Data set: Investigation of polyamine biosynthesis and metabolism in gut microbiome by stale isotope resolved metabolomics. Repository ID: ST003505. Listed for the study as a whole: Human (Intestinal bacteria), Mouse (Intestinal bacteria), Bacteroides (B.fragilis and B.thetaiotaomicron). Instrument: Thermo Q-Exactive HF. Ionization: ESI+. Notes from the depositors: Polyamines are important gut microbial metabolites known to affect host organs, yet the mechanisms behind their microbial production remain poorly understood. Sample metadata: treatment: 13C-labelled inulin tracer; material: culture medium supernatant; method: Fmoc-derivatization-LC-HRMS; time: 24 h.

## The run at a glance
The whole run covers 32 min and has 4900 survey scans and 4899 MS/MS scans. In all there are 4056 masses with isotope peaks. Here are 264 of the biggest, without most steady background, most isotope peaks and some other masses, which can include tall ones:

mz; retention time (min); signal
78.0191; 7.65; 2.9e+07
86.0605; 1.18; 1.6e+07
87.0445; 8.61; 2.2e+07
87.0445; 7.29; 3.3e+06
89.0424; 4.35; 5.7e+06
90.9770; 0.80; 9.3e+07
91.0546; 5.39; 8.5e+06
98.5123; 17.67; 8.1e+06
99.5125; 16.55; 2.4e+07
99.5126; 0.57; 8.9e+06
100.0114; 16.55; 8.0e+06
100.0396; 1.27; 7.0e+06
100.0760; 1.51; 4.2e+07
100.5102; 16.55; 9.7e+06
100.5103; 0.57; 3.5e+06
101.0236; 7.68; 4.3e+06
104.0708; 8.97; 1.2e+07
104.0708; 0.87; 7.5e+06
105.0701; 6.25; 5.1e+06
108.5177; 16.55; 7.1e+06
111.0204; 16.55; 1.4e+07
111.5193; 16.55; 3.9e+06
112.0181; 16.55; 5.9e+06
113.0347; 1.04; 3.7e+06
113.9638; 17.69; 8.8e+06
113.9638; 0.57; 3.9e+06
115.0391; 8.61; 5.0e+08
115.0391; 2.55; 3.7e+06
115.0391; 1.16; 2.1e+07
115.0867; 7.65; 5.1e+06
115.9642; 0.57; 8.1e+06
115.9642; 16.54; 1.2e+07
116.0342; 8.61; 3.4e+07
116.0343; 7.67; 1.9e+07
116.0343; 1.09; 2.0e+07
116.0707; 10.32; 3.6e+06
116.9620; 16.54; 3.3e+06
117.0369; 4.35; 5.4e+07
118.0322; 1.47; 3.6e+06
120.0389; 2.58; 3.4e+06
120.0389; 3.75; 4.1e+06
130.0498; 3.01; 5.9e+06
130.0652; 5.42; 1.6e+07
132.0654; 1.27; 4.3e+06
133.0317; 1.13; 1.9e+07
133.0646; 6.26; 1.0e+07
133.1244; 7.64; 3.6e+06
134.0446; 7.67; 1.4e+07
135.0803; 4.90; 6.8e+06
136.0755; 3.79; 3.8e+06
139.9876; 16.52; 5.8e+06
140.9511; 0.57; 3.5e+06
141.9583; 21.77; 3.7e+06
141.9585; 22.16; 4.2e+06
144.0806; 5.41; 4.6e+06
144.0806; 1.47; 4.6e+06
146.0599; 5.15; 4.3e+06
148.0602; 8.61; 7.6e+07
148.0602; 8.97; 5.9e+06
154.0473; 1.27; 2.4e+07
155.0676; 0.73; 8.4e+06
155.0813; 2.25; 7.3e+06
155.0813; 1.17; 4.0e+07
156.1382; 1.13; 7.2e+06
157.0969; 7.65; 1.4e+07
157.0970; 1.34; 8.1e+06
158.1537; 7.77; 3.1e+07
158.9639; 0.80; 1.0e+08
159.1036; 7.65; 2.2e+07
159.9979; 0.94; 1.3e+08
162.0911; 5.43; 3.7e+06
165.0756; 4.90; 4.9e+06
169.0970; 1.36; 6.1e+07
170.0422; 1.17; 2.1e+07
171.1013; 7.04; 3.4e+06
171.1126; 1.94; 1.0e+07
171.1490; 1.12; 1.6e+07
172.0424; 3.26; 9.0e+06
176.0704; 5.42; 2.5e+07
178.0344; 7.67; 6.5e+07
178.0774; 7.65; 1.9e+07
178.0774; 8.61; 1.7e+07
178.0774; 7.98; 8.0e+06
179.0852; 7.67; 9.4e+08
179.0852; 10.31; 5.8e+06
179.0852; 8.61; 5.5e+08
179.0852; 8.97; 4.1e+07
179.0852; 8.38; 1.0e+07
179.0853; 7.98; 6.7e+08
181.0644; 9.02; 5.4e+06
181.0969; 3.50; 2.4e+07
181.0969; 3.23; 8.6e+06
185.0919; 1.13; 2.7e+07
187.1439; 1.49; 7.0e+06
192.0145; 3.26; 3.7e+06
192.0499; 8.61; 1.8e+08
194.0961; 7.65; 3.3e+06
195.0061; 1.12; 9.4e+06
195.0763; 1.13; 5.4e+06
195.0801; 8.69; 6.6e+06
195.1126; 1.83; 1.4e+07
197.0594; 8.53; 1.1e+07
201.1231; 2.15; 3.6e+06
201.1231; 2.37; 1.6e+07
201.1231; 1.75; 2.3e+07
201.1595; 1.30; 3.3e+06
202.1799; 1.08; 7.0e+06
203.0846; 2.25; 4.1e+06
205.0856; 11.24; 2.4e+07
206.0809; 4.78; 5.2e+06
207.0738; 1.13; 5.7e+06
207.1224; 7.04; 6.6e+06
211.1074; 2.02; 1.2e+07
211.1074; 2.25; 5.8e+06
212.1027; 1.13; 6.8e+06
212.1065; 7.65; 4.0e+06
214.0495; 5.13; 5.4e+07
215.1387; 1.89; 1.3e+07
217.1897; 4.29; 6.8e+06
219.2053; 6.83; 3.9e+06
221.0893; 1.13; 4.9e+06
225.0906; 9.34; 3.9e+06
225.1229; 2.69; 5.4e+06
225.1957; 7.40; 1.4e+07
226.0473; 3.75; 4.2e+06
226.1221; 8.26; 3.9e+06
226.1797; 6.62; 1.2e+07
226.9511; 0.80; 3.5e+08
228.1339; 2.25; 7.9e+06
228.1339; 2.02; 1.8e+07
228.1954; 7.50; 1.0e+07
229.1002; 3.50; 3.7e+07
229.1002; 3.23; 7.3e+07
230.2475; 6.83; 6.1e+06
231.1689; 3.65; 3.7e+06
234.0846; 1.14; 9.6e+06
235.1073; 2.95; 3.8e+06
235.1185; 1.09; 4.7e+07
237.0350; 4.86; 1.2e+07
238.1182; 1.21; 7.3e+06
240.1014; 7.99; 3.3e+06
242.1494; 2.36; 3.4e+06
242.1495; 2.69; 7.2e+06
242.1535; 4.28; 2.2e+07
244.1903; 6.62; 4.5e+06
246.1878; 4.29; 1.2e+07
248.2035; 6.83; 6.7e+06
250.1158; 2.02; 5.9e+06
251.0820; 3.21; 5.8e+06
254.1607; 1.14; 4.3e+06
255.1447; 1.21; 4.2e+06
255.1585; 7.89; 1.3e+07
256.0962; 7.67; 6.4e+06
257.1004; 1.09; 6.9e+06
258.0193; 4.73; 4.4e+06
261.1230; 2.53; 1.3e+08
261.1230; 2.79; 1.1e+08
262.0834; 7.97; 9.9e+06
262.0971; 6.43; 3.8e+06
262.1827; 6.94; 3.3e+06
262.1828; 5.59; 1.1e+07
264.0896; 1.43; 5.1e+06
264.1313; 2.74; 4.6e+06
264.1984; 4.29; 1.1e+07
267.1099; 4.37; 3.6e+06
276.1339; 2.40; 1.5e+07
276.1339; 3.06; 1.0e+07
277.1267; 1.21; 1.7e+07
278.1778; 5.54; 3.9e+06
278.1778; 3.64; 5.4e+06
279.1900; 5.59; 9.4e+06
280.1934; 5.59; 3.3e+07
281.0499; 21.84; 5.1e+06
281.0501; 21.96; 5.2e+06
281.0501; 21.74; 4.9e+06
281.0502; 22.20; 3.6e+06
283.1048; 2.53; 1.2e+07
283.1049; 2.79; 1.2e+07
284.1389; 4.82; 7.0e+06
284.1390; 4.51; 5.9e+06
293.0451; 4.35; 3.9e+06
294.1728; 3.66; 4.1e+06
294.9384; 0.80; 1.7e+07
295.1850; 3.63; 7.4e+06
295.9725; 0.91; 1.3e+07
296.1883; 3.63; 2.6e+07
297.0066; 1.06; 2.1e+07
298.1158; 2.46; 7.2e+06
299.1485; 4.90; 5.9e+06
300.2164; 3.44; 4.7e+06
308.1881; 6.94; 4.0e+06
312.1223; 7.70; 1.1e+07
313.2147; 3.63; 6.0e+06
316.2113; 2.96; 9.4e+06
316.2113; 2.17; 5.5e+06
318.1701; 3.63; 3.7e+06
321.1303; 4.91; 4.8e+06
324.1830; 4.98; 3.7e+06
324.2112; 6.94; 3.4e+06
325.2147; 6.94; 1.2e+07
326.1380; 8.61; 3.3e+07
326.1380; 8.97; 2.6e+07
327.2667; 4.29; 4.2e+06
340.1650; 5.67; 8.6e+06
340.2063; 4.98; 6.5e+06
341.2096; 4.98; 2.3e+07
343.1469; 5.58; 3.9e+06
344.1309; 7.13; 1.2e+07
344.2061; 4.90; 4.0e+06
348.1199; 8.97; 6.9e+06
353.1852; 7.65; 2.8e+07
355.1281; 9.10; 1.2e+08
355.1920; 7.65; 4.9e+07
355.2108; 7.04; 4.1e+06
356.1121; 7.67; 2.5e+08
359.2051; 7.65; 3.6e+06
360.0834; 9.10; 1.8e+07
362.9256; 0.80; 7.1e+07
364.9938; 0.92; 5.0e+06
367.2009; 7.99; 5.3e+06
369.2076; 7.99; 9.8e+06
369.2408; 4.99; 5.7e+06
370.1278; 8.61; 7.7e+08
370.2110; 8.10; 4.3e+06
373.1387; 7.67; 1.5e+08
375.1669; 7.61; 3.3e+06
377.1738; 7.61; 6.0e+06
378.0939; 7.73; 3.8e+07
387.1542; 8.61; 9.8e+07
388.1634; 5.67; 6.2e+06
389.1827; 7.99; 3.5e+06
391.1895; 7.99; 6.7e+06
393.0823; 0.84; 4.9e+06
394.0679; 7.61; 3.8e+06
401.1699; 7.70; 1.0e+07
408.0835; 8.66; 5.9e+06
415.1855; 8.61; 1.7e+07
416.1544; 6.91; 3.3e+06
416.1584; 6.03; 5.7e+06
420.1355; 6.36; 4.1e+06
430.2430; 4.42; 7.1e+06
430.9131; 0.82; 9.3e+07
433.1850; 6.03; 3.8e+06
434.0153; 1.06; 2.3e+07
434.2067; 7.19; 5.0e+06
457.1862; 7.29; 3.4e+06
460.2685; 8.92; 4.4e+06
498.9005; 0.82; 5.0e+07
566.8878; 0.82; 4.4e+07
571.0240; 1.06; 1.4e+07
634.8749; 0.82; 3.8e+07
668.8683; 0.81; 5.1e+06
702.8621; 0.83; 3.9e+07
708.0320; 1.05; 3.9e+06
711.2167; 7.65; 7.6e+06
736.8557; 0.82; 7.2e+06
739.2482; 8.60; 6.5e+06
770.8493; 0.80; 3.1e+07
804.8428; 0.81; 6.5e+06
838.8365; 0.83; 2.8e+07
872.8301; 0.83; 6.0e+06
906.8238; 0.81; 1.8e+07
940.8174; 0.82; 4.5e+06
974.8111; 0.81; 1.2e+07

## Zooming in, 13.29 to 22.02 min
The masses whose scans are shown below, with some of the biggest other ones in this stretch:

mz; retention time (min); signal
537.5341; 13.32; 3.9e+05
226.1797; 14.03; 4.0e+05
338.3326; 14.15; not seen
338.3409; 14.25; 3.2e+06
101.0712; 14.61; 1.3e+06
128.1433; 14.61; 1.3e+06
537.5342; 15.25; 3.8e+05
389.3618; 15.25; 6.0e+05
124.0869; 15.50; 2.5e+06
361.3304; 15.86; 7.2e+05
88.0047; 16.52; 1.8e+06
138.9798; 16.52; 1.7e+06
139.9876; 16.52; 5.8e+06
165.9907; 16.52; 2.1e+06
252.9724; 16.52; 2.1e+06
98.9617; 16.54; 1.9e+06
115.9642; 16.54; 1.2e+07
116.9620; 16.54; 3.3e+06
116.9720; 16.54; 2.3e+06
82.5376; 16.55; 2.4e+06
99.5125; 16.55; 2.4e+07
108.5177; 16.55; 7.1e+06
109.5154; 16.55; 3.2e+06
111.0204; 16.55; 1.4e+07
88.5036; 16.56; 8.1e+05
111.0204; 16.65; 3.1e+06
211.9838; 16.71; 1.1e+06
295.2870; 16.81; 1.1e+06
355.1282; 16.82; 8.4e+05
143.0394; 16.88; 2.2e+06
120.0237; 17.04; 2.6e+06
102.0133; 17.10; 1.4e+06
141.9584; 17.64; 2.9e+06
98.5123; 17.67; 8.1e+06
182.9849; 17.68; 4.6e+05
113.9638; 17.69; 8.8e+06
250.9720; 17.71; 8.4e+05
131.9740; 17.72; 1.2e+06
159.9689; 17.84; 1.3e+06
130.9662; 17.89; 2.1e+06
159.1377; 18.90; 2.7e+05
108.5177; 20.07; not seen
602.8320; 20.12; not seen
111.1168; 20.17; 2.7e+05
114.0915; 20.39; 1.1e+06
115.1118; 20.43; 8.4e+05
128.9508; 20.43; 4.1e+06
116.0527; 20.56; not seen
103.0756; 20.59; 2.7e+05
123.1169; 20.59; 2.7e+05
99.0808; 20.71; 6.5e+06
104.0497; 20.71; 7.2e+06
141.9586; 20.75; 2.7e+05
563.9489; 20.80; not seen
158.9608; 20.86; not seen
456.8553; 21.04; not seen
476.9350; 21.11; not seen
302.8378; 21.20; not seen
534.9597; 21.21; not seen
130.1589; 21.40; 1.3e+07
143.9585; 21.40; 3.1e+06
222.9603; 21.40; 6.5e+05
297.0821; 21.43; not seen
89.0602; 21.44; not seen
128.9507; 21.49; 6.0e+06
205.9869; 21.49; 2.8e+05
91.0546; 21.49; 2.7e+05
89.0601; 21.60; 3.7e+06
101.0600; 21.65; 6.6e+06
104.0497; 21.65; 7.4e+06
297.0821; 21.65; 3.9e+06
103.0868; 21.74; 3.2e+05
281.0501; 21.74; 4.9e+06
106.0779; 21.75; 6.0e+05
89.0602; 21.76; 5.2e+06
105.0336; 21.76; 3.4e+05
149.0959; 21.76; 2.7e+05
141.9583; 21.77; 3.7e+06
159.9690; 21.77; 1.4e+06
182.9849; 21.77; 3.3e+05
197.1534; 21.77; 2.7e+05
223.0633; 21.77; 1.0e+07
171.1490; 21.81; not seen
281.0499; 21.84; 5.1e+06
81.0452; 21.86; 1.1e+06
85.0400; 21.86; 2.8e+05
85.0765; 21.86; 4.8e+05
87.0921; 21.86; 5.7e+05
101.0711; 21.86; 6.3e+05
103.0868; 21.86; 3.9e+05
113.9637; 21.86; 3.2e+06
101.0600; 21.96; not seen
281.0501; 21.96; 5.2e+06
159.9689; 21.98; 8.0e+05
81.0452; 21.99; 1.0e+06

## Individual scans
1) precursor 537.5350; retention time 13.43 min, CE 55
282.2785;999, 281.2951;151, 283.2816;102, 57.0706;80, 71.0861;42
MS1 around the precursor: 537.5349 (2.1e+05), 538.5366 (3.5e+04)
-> Tentatively N-[2-(hexadecanoylamino)ethyl]hexadecanamide, CCCCCCCCCCCCCCCC(=O)NCCNC(=O)CCCCCCCCCCCCCCC or a related isomer (C34H68N2O2, [M+H]+). (p = 0.50). Class: Fatty Acyls.
Peak formulas, by exact mass: m/z 282.2785 C18H36NO+ | m/z 281.2951 C18H37N2+ | m/z 71.0861 C5H11+ | m/z 57.0706 C4H9+
Possible structures for C34H68N2O2 [M+H]+ (probability): N-[2-(hexadecanoylamino)ethyl]hexadecanamide, CCCCCCCCCCCCCCCC(=O)NCCNC(=O)CCCCCCCCCCCCCCC: 0.41 | 2-hexyl-N-[2-(2-hexyldecanoylamino)ethyl]decanamide, CCCCCCCCC(CCCCCC)C(=O)NCCNC(=O)C(CCCCCC)CCCCCCCC: 0.04 | not listed: 0.55

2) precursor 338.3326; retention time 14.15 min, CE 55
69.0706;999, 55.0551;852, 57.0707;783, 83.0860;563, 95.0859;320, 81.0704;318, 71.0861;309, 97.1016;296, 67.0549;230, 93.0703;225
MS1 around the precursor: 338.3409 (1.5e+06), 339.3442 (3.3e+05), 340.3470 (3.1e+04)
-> Low-mass fragments fit 97.1016 C7H13+, 95.0859 C7H11+, 93.0703 C7H9+, 83.0860 C6H11+, 81.0704 C6H9+.

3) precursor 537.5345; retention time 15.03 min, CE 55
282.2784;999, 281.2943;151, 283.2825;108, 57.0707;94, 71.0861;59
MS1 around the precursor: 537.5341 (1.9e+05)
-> Ion formula C34H69N2O2+; adduct and structure open.

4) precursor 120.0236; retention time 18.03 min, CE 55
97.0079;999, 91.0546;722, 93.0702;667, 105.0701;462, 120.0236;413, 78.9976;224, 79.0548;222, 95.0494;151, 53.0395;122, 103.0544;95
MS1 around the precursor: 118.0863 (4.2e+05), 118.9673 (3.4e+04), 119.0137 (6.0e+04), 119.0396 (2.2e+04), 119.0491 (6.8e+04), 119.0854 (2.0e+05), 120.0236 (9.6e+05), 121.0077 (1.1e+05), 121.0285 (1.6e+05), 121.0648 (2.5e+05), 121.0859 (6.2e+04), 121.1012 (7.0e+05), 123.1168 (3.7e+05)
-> Unassigned.

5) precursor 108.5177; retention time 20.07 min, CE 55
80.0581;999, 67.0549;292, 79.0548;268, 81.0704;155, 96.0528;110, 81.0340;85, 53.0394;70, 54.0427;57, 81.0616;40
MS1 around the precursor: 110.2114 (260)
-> Unassigned.

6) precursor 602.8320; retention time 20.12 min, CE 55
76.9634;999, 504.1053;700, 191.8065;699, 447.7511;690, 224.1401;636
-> Reads as inorganic or metal-containing ion. (p = 0.65)

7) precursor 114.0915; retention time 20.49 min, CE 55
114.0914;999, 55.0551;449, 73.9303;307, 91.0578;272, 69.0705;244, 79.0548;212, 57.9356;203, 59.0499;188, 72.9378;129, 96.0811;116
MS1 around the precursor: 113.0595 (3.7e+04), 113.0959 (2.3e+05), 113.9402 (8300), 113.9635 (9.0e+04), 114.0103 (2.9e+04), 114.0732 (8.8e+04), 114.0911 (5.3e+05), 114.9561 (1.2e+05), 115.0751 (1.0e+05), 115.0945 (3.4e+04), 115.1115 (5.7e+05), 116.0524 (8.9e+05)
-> Ion C6H12NO+, likely [M+H]+ of C6H11NO; structure open. (p = 0.81).
Peak formulas, by exact mass: m/z 114.0914 precursor | m/z 96.0811 C6H10N+ (loss of H2O) | m/z 79.0548 C6H7+ (loss of H2O + NH3) | m/z 69.0705 C5H9+ (loss of CH3NO) | m/z 59.0499 C3H7O+ (loss of C3H5N) | m/z 55.0551 C4H7+ (loss of C2H5NO)
Possible structures for C6H11NO [M+H]+ (probability): Caprolactam, OC1=NCCCCC1: 0.28 | not listed: 0.72

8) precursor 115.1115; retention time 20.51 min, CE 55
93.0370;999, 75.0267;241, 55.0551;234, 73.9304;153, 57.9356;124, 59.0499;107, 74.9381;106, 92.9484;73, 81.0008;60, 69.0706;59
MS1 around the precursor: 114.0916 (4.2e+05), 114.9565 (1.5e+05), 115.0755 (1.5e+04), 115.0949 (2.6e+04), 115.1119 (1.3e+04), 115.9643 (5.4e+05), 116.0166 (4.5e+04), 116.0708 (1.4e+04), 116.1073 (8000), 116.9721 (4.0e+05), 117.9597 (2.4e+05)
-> Ion C7H15O+, likely [M+H]+ of C7H14O; structure open. Some main peaks are unassigned, so the spectrum may be mixed. The spectrum may be mixed.

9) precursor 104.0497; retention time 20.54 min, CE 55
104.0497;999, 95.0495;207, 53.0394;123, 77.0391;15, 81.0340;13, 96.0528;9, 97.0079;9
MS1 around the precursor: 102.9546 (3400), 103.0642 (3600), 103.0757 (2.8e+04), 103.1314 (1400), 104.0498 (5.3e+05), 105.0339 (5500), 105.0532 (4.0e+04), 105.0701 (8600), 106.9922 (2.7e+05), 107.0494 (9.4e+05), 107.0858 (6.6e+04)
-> Low-mass fragments fit 77.0391 C6H5+.

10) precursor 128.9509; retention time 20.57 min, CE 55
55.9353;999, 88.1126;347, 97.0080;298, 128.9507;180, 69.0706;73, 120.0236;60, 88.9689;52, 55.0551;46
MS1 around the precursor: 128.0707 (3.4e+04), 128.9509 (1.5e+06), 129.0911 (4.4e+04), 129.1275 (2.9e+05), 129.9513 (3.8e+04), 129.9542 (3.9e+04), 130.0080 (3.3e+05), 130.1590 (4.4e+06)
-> Likely iron adduct ion: FeC2H3NO2+. (p = 0.97)

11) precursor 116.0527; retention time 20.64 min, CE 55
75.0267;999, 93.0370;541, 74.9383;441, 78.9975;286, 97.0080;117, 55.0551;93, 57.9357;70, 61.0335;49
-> Ion formula probably C5H10NS+. Some main peaks are unassigned, so the spectrum may be mixed.

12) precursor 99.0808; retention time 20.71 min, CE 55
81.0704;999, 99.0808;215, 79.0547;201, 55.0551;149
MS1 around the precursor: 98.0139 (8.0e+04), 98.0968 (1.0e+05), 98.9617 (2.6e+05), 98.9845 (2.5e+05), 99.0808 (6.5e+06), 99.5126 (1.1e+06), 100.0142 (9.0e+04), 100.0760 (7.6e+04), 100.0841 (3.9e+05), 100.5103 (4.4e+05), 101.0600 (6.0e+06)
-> Ion C6H11O+, likely [M+H]+ of C6H10O; structure open. (p = 0.78).
Peak formulas, by exact mass: m/z 99.0808 precursor | m/z 81.0704 C6H9+ (loss of H2O) | m/z 55.0551 C4H7+ (loss of C2H4O)
Possible structures for C6H10O [M+H]+ (probability): Cyclohexanone, O=C1CCCCC1: 0.25 | 3-methylcyclopentanone, CC1CCC(=O)C1: 0.08 | 4-hexen-3-one, CC=CC(=O)CC: 0.07 | not listed: 0.60

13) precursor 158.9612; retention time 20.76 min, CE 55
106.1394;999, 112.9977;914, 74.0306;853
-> Reads as inorganic or metal-containing ion. A better scan would help confirm this. (p = 0.76)

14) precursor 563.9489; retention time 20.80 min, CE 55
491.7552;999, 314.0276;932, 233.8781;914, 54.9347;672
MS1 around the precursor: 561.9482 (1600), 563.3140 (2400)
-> Reads as inorganic or metal-containing ion. (p = 0.65)

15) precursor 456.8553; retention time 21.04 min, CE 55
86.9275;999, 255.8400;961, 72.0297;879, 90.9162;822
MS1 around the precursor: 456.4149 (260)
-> Reads as inorganic or metal-containing ion. (p = 0.65)

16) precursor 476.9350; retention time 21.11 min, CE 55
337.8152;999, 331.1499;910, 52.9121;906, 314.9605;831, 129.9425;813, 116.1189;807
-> Reads as inorganic or metal-containing ion. (p = 0.65)

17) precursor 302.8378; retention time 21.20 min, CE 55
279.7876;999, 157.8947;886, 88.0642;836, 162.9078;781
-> Reads as inorganic or metal-containing ion. (p = 0.65)

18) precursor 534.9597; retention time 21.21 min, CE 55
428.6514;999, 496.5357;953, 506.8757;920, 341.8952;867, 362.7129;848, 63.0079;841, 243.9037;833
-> Reads as inorganic or metal-containing ion. (p = 0.65)

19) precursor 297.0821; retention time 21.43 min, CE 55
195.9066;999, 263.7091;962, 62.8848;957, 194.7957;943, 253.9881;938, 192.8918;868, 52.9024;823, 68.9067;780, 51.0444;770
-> Reads as siloxane background ion. A better scan would help confirm this. (p = 0.93)

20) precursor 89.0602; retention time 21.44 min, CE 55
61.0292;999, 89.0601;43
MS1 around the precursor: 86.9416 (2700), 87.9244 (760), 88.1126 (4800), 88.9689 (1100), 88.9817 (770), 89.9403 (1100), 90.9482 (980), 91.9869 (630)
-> Ion C4H9O2+, likely [M+H]+ of C4H8O2; structure open. (p = 0.75).
Peak formulas, by exact mass: m/z 89.0601 precursor | m/z 61.0292 C2H5O2+ (loss of C2H4)
Possible structures for C4H8O2 [M+H]+ (probability): Ethyl acetate, CCOC(C)=O: 0.41 | 2-methoxy-3-methyloxirane, COC1OC1C: 0.05 | 2-methyloxetan-2-ol, CC1(O)CCO1: 0.04 | not listed: 0.50

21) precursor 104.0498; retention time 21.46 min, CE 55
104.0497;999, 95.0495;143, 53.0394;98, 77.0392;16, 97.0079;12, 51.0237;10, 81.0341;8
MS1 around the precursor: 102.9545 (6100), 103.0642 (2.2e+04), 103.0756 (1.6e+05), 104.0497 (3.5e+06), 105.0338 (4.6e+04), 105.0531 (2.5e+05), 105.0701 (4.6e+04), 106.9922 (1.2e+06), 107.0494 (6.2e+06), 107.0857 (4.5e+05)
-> Losses from the precursor: HCN to 77.0392.

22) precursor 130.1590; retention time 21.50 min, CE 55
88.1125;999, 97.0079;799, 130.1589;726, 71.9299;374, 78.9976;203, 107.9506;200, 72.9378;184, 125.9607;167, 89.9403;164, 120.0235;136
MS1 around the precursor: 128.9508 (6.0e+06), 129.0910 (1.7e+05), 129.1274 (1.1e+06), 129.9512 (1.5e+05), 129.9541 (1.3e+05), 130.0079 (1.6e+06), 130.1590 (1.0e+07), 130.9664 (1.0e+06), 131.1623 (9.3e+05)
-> Ion formula C8H20N+; adduct and structure open. Some main peaks are unassigned, so the spectrum may be mixed.

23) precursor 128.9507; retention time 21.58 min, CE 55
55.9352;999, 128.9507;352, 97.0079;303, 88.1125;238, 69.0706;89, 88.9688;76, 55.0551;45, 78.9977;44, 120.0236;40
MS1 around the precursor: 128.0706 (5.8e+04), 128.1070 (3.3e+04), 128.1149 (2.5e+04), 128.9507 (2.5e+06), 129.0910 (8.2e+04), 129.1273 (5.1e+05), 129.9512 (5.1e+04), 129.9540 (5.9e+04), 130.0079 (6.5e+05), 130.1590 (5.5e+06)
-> Likely iron adduct ion: FeC2H3NO2+. (p = 0.97)

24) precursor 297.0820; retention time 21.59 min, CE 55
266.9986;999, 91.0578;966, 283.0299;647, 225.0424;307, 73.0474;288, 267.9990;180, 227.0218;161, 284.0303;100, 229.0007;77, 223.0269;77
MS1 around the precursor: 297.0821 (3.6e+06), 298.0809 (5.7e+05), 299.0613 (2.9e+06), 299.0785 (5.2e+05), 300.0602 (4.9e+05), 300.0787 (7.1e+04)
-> Reads as siloxane background ion. (p = 0.95)

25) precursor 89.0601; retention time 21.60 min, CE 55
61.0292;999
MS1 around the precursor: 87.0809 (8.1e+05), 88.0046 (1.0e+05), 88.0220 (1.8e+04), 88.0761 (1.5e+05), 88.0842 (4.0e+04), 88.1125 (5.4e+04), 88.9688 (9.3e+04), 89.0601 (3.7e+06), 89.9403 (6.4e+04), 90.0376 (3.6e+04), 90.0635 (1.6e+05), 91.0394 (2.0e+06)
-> Ion C4H9O2+, likely [M+H]+ of C4H8O2; structure open. (p = 0.76).
Peak formulas, by exact mass: m/z 61.0292 C2H5O2+ (loss of C2H4)
Possible structures for C4H8O2 [M+H]+ (probability): Ethyl acetate, CCOC(C)=O: 0.41 | 2-methoxy-3-methyloxirane, COC1OC1C: 0.05 | 2-methyloxetan-2-ol, CC1(O)CCO1: 0.04 | not listed: 0.50

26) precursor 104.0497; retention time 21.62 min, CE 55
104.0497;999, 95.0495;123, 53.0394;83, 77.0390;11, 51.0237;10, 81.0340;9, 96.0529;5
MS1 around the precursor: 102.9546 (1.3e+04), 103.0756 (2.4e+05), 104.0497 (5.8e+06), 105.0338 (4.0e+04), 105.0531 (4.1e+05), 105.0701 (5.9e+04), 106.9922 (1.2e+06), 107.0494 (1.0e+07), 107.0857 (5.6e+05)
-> Ion formula C7H6N+; adduct and structure open.

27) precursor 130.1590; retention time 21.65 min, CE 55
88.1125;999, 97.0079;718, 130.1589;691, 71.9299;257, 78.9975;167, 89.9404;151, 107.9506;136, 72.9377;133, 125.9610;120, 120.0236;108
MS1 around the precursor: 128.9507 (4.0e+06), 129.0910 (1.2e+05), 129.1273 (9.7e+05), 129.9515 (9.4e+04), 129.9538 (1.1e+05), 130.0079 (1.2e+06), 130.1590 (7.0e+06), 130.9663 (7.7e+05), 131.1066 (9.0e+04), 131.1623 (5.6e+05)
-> Ion formula C8H20N+; adduct and structure open. Some main peaks are unassigned, so the spectrum may be mixed.

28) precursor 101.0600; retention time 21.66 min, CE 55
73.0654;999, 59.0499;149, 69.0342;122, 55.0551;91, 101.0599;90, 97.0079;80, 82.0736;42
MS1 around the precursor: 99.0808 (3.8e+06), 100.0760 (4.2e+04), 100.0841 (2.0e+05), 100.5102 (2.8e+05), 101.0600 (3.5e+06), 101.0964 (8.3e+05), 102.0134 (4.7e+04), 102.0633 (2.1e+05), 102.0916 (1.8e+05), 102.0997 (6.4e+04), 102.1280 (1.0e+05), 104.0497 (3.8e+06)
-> Ion formula probably C5H9O2+. (p = 0.70).
Peak formulas, by exact mass: m/z 101.0599 precursor | m/z 73.0654 C4H9O+ (loss of CO) | m/z 69.0342 C4H5O+ (loss of CH4O) | m/z 59.0499 C3H7O+ (loss of C2H2O) | m/z 55.0551 C4H7+ (loss of CH2O2)
Possible structures for C5H8O2 [M+H]+ (probability): Acetylacetone, CC(=O)CC(C)=O: 0.28 | not listed: 0.72

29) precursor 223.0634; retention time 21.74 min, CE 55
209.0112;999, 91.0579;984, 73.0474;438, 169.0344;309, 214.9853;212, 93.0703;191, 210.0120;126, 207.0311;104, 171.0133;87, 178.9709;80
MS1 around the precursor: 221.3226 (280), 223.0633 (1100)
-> Low-mass fragments fit 93.0703 C7H9+.

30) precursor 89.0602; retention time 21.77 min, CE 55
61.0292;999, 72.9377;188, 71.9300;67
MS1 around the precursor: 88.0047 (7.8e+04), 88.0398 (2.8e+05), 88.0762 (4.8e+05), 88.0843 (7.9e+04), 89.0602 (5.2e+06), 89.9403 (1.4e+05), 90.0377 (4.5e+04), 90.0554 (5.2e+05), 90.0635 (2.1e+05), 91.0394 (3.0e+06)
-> Ion C4H9O2+, likely [M+H]+ of C4H8O2; structure open. (p = 0.73).
Peak formulas, by exact mass: m/z 61.0292 C2H5O2+ (loss of C2H4)
Possible structures for C4H8O2 [M+H]+ (probability): Ethyl acetate, CCOC(C)=O: 0.24 | 2-methyloxetan-2-ol, CC1(O)CCO1: 0.05 | 2-methoxy-3-methyloxirane, COC1OC1C: 0.04 | not listed: 0.67

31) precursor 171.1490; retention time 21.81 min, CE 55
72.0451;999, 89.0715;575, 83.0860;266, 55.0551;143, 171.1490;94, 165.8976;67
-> Ion C9H19N2O+, likely [M+H]+ of C9H18N2O; structure open. (p = 0.90).
Peak formulas, by exact mass: m/z 171.1490 precursor | m/z 89.0715 C3H9N2O+ (loss of C6H10) | m/z 83.0860 C6H11+ (loss of C3H8N2O) | m/z 72.0451 C3H6NO+ (loss of C6H13N) | m/z 55.0551 C4H7+ (loss of C5H12N2O)
Possible structures for C9H18N2O [M+H]+ (probability): 3-Cyclohexyl-1,1-dimethylurea, CN(C)C(=O)NC1CCCCC1: 0.28 | not listed: 0.72

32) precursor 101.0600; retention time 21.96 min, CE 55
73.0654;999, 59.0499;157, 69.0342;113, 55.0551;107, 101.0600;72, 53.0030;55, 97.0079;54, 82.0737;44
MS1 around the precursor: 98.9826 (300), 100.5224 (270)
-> Ion formula probably C5H9O2+. (p = 0.70).
Peak formulas, by exact mass: m/z 101.0600 precursor | m/z 73.0654 C4H9O+ (loss of CO) | m/z 69.0342 C4H5O+ (loss of CH4O) | m/z 59.0499 C3H7O+ (loss of C2H2O) | m/z 55.0551 C4H7+ (loss of CH2O2) | m/z 53.0030 C3HO+
Possible structures for C5H8O2 [M+H]+ (probability): Acetylacetone, CC(=O)CC(C)=O: 0.28 | not listed: 0.72

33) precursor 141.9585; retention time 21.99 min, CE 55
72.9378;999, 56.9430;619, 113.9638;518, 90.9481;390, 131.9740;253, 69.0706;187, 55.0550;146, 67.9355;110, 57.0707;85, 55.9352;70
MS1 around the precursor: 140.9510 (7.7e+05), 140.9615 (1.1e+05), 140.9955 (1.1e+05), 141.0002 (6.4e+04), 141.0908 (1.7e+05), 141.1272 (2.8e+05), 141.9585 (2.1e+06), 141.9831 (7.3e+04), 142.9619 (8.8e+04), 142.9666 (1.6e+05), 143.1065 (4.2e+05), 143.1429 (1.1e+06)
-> Reads as inorganic or metal-containing ion. (p = 0.80)

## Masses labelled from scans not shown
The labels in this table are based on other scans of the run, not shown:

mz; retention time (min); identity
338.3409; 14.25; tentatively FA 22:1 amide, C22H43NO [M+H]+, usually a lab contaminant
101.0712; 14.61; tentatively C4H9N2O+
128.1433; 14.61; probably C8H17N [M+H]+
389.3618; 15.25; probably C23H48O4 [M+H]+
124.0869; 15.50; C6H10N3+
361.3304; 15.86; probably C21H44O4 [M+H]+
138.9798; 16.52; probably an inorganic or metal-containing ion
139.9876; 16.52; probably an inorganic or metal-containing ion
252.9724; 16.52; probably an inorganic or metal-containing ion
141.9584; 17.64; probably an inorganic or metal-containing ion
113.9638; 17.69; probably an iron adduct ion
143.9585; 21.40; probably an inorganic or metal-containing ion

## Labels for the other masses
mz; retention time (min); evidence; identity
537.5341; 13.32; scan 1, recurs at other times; tentatively N-[2-(hexadecanoylamino)ethyl]hexadecanamide or an isomer, C34H68N2O2 [M+H]+, usually a lab contaminant (perhaps background, or a peak's tail)
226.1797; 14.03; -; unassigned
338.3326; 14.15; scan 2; unassigned
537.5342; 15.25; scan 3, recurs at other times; probably C34H69N2O2+ (perhaps background, or a peak's tail)
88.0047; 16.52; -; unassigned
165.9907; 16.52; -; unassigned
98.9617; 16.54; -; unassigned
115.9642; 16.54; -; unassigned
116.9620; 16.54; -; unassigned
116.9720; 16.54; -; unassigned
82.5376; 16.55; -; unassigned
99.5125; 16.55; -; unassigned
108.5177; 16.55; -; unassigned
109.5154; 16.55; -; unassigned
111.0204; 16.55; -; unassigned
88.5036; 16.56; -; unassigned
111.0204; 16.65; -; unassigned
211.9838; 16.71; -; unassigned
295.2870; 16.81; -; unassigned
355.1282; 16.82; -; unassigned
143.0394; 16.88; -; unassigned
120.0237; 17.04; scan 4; unassigned
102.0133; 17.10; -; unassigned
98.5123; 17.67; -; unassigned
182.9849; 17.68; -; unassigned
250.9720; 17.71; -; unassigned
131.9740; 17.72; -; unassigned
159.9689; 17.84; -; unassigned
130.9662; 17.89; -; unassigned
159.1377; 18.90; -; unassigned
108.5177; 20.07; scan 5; unassigned
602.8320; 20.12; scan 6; probably an inorganic or metal-containing ion (not in the survey scan, so doubtful)
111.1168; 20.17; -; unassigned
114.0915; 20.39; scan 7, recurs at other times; probably C6H11NO [M+H]+ (perhaps background, or a peak's tail)
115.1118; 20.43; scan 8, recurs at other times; probably C7H14O [M+H]+ (the spectrum may be mixed) (perhaps background, or a peak's tail)
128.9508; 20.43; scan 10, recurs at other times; probably an iron adduct ion (perhaps background, or a peak's tail)
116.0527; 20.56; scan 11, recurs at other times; tentatively C5H10NS+ (the spectrum may be mixed) (not in the survey scan, so doubtful) (perhaps background, or a peak's tail)
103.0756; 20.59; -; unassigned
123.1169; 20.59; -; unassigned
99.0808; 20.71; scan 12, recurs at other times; probably C6H10O [M+H]+ (perhaps background, or a peak's tail)
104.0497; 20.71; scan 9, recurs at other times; unassigned (perhaps background, or a peak's tail)
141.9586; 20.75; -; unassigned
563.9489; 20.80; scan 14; probably an inorganic or metal-containing ion (not in the survey scan, so doubtful)
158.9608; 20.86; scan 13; probably an inorganic or metal-containing ion (not in the survey scan, so doubtful)
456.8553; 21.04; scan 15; probably an inorganic or metal-containing ion (not in the survey scan, so doubtful)
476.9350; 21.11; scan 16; probably an inorganic or metal-containing ion (not in the survey scan, so doubtful)
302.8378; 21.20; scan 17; probably an inorganic or metal-containing ion (not in the survey scan, so doubtful)
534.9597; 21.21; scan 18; probably an inorganic or metal-containing ion (not in the survey scan, so doubtful)
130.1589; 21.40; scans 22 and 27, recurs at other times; probably C8H20N+ (the spectrum may be mixed) (perhaps background, or a peak's tail)
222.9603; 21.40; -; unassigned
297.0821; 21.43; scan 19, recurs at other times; probably a siloxane background ion (not in the survey scan, so doubtful) (perhaps background, or a peak's tail)
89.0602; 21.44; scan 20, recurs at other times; probably C4H8O2 [M+H]+ (not in the survey scan, so doubtful) (perhaps background, or a peak's tail)
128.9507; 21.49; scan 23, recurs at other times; probably an iron adduct ion (perhaps background, or a peak's tail)
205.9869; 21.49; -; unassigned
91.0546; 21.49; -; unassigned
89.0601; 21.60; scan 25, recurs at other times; probably C4H8O2 [M+H]+ (perhaps background, or a peak's tail)
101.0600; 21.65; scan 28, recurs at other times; tentatively C5H9O2+ (perhaps background, or a peak's tail)
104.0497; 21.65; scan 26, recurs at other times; probably C7H6N+ (perhaps background, or a peak's tail)
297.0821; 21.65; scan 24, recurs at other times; probably a siloxane background ion (perhaps background, or a peak's tail)
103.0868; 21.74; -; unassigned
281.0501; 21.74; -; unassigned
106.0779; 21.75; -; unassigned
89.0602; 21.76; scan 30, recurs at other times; probably C4H8O2 [M+H]+ (perhaps background, or a peak's tail)
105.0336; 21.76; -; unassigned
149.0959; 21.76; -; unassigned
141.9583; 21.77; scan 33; probably an inorganic or metal-containing ion
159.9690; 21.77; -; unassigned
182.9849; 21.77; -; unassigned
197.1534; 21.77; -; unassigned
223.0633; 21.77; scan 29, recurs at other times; unassigned (perhaps background, or a peak's tail)
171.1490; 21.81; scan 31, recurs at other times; probably C9H18N2O [M+H]+ (not in the survey scan, so doubtful) (perhaps background, or a peak's tail)
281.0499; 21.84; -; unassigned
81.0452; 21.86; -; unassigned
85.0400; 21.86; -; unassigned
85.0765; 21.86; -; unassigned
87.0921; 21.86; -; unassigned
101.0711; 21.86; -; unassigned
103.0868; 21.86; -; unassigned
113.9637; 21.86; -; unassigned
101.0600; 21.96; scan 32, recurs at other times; tentatively C5H9O2+ (not in the survey scan, so doubtful) (perhaps background, or a peak's tail)
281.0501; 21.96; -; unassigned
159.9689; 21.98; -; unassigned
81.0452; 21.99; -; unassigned